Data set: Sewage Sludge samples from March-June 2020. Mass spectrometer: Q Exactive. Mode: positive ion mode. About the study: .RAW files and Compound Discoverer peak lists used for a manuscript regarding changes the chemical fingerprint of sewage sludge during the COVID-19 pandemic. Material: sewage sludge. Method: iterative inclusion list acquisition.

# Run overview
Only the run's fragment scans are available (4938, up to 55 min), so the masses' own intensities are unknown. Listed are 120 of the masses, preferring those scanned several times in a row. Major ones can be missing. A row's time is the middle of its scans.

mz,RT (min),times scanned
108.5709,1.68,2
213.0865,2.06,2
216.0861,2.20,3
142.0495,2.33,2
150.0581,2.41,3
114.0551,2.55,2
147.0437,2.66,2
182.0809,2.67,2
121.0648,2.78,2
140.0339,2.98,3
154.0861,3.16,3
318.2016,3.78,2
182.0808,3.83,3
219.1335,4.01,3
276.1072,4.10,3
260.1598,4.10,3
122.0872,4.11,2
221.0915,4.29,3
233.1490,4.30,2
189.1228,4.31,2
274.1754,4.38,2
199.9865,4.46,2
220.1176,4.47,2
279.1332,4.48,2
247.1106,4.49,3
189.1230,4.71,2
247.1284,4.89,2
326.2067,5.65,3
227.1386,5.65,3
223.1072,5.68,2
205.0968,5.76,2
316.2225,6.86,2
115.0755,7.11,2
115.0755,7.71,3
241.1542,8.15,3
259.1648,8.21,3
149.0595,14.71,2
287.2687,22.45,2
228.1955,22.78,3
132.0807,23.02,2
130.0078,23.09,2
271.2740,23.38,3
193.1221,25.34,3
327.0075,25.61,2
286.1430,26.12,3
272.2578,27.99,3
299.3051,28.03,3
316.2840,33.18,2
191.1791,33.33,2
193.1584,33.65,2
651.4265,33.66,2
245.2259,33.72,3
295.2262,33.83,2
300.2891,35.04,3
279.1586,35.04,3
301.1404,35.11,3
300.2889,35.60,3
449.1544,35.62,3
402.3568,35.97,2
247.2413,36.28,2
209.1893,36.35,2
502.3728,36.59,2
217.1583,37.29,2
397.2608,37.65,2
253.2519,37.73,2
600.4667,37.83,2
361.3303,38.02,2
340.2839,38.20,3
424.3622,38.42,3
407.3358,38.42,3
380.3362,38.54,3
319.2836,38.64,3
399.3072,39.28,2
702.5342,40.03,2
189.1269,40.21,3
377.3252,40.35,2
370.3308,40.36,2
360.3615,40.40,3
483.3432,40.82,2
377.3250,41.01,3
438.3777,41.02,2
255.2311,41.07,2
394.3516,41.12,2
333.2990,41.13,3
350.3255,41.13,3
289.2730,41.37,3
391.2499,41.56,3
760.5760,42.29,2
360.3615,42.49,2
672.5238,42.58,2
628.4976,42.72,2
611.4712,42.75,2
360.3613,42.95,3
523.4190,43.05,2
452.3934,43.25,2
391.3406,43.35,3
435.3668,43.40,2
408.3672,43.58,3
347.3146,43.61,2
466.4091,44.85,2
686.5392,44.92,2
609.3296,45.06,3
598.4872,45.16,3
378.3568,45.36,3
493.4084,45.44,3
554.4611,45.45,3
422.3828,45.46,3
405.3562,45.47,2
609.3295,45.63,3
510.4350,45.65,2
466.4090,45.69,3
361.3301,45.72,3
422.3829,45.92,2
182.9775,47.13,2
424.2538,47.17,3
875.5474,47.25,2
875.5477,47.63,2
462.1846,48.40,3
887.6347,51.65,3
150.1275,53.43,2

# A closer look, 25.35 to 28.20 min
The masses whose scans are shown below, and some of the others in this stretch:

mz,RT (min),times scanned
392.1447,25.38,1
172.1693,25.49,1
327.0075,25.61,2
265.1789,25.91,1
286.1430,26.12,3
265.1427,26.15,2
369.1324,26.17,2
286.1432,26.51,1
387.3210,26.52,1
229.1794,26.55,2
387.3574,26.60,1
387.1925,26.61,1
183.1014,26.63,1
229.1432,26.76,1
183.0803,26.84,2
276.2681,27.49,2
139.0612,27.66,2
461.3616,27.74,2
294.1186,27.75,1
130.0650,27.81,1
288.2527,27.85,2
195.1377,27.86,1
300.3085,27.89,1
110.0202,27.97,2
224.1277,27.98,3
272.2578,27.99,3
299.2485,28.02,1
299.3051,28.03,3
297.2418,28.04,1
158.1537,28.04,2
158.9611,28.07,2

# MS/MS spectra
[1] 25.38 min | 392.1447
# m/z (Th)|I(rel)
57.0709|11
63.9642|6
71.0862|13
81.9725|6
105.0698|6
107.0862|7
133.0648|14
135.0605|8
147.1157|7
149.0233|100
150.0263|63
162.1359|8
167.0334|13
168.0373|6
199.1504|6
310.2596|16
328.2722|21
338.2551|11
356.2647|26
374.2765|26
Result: Low-mass fragments fit 149.0233 C8H5O3+, 133.0648 C9H9O+, 107.0862 C8H11+, 105.0698 C8H9+. Often a marker: 149.0233 (phthalate); isomers are possible.

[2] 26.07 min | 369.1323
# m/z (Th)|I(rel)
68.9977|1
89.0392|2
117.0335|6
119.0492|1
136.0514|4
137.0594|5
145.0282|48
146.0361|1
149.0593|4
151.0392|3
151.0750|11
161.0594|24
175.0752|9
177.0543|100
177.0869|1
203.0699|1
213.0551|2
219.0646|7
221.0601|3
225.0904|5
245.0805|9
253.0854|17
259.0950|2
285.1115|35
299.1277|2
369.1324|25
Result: C21H20O6, seen as [M+H]+. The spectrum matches curcumin, COc1cc(C=CC(=O)CC(=O)C=Cc2ccc(O)c(OC)c2)ccc1O (MSI level 2). Alternative with the same formula: COc1cc(C=CC(=O)C=C(O)C=Cc2ccc(O)c(OC)c2)ccc1O.
Peak assignments:
  369.1324 precursor
  299.1277 C18H19O4+ (C3H2O2 lost)
  245.0805 C14H13O4+
  221.0601 C15H9O2+
  213.0551 C13H9O3+
  203.0699 C12H11O3+
  177.0543 C10H9O3+
  175.0752 C11H11O2+
  161.0594 C10H9O2+
  151.0750 C9H11O2+
  151.0392 C8H7O3+
  149.0593 C9H9O2+
  145.0282 C9H5O2+
  137.0594 C8H9O2+
  119.0492 C8H7O+
  117.0335 C8H5O+

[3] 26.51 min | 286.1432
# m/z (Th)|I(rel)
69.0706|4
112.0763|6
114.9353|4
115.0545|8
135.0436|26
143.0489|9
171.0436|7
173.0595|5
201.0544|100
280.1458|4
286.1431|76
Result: Composition C17H20NO3+; not identified further.
Peak assignments:
  286.1431 precursor
  201.0544 C12H9O3+ (C5H11N lost)
  173.0595 C11H9O2+
  171.0436 C11H7O2+
  143.0489 C10H7O+
  135.0436 C8H7O2+
  115.0545 C9H7+
  112.0763 C6H10NO+
  69.0706 C5H9+

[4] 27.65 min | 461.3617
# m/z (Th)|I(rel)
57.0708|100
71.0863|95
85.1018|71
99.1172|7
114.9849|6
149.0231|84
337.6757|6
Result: Tentatively CC(C)CCCCCCCCOC(=O)c1ccccc1C(=O)OCCCCCCCC(C)C or a related isomer (C29H48O4, [M+H]+).
Peak assignments:
  149.0231 C8H5O3+
  99.1172 C7H15+
  85.1018 C6H13+
  71.0863 C5H11+
  57.0708 C4H9+
Possible structures for C29H48O4 [M+H]+ (probability):
  16% CC(C)CCCCCCCCOC(=O)c1ccccc1C(=O)OCCCCCCCC(C)C
  8% 1-O-decyl 2-O-undecyl benzene-1,2-dicarboxylate, CCCCCCCCCCCOC(=O)c1ccccc1C(=O)OCCCCCCCCCC
  5% CC(C)CCCCCCCCCCOC(=O)c1ccccc1C(=O)OCCCCCC(C)C
  4% 1-O-decyl 2-O-(9-methyldecyl) benzene-1,2-dicarboxylate, CCCCCCCCCCOC(=O)c1ccccc1C(=O)OCCCCCCCCC(C)C
  3% 2-O-(8-methylnonyl) 1-O-undecyl benzene-1,2-dicarboxylate, CCCCCCCCCCCOC(=O)c1ccccc1C(=O)OCCCCCCCC(C)C
  64% not listed

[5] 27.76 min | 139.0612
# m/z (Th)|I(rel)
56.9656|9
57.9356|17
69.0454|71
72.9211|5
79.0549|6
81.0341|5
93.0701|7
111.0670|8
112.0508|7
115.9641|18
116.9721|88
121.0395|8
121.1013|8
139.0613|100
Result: Low-mass fragments fit 112.0508 C4H6N3O+, 111.0670 C4H7N4+, 93.0701 C7H9+.

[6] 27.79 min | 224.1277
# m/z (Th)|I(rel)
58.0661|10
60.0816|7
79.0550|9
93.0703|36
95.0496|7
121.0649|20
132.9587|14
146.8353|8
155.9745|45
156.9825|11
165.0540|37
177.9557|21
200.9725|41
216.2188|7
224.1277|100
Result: Tentative composition C12H18NO3+.

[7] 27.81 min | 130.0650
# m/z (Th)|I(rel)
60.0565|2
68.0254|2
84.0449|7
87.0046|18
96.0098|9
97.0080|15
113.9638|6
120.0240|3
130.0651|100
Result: Tentative composition C9H8N+. This spectrum alone may not be enough to confirm it.

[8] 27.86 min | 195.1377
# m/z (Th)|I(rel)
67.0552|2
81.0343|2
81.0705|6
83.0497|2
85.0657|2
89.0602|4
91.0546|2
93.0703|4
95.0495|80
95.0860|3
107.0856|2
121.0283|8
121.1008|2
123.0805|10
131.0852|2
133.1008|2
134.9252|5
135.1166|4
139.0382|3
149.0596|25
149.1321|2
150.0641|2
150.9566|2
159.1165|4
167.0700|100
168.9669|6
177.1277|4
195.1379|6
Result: Composition C12H19O2+; not identified further. Much of the strong signal is not assigned to this ion.

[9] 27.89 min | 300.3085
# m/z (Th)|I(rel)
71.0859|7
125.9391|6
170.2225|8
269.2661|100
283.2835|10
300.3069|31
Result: Composition C18H39N2O+; not identified further. The selected precursor is its M+1 isotope peak.

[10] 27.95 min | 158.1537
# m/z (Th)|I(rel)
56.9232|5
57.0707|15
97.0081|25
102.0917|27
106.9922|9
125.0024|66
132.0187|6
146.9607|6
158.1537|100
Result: C9H20NO+; most likely C9H19NO as [M+H]+. No structure assigned.

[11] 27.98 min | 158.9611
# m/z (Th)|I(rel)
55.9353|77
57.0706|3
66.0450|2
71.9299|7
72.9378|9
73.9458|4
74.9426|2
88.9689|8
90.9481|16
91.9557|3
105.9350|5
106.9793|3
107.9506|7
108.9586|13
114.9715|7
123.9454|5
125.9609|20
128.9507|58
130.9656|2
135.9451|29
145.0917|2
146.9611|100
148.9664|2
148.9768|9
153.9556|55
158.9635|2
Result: Reads as inorganic or metal-containing ion.

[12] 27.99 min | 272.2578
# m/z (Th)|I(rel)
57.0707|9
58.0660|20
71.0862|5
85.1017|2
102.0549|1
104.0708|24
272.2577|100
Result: [M+H]+ of C16H33NO2; probably 2-(Dodecyldimethylammonio)acetate, CCCCCCCCCCCC[N+](C)(C)CC(=O)[O-] or a near isomer.
Peak assignments:
  272.2577 precursor
  104.0708 C4H10NO2+
  85.1017 C6H13+
  71.0862 C5H11+
  58.0660 C3H8N+
  57.0707 C4H9+

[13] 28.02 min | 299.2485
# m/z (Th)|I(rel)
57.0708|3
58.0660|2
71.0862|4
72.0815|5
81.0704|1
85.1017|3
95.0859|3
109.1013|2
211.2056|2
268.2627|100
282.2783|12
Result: Tentative composition C18H33O3+. The selected precursor is its M+2 isotope peak.

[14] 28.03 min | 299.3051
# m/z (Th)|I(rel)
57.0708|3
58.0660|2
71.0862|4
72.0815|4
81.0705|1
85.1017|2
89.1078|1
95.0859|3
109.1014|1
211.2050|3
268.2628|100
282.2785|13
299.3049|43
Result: Composition C18H39N2O+; not identified further.

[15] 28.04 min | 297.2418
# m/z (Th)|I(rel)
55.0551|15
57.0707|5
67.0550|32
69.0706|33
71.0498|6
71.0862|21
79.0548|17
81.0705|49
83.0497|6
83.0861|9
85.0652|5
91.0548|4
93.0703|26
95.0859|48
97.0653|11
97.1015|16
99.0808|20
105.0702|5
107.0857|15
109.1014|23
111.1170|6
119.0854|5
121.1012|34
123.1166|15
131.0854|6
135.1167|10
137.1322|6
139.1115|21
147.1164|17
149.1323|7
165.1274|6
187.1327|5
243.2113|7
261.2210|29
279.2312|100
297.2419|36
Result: Composition C18H33O3+; not identified further.
Peak assignments:
  297.2419 precursor
  261.2210 C18H29O+ (2 H2O lost)
  243.2113 C18H27+ (3 H2O lost)
  187.1327 C10H19O3+
  165.1274 C11H17O+
  149.1323 C11H17+
  147.1164 C11H15+
  139.1115 C9H15O+
  137.1322 C10H17+
  135.1167 C10H15+
  131.0854 C10H11+
  123.1166 C9H15+
  121.1012 C9H13+
  119.0854 C9H11+
  111.1170 C8H15+
  109.1014 C8H13+
  107.0857 C8H11+
  105.0702 C8H9+
  99.0808 C6H11O+
  97.1015 C7H13+
  97.0653 C6H9O+
  95.0859 C7H11+
  93.0703 C7H9+
  91.0548 C7H7+
  85.0652 C5H9O+
  83.0861 C6H11+
  83.0497 C5H7O+
  81.0705 C6H9+
  79.0548 C6H7+
  71.0862 C5H11+
  71.0498 C4H7O+
  69.0706 C5H9+
  67.0550 C5H7+
  57.0707 C4H9+
  55.0551 C4H7+

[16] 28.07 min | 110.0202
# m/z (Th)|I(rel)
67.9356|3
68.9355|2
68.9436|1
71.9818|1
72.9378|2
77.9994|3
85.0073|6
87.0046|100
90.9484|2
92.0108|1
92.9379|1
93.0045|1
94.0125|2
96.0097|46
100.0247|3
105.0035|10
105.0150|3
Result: Reads as inorganic or metal-containing ion.

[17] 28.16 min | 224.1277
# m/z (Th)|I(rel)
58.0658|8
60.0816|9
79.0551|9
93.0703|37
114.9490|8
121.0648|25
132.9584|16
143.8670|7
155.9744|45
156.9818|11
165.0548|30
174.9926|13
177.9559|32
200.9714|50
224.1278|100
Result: Tentative composition C12H18NO3+.

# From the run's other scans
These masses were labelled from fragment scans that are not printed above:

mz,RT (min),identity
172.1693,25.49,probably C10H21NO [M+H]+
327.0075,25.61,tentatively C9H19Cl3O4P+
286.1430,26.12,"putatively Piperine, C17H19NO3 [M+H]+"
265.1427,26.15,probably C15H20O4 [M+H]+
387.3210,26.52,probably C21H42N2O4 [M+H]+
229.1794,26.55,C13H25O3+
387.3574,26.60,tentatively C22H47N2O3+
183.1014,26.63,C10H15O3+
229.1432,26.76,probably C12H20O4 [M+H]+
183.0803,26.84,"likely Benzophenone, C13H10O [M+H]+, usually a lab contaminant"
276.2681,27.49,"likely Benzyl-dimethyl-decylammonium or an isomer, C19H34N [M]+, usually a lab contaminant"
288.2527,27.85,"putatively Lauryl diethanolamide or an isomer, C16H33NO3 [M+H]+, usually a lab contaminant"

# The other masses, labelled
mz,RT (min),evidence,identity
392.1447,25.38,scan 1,unknown
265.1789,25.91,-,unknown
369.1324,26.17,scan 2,"putatively curcumin or an isomer, C21H20O6 [M+H]+"
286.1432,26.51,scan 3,C17H20NO3+
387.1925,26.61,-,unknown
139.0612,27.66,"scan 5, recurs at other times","unknown (perhaps background, or a peak's tail)"
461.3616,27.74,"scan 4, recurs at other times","tentatively CC(C)CCCCCCCCOC(=O)c1ccccc1C(=O)OCCCCCCCC(C)C or an isomer, C29H48O4 [M+H]+, usually a lab contaminant (perhaps background, or a peak's tail)"
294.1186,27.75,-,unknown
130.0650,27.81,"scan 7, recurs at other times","tentatively C9H8N+ (perhaps background, or a peak's tail)"
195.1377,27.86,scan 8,probably C12H19O2+ (the spectrum may be mixed)
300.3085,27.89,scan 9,perhaps an isotope peak of C18H39N2O+
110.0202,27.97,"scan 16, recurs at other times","probably an inorganic or metal-containing ion (perhaps background, or a peak's tail)"
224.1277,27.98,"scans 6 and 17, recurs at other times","tentatively C12H18NO3+ (perhaps background, or a peak's tail)"
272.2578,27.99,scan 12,"likely 2-(Dodecyldimethylammonio)acetate or an isomer, C16H33NO2 [M+H]+, usually a lab contaminant"
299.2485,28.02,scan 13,perhaps an isotope peak of C18H33O3+
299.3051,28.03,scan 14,probably C18H39N2O+
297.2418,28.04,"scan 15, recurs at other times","C18H33O3+ (perhaps background, or a peak's tail)"
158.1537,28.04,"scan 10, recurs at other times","probably C9H19NO [M+H]+ (perhaps background, or a peak's tail)"
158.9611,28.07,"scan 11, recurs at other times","probably an inorganic or metal-containing ion (perhaps background, or a peak's tail)"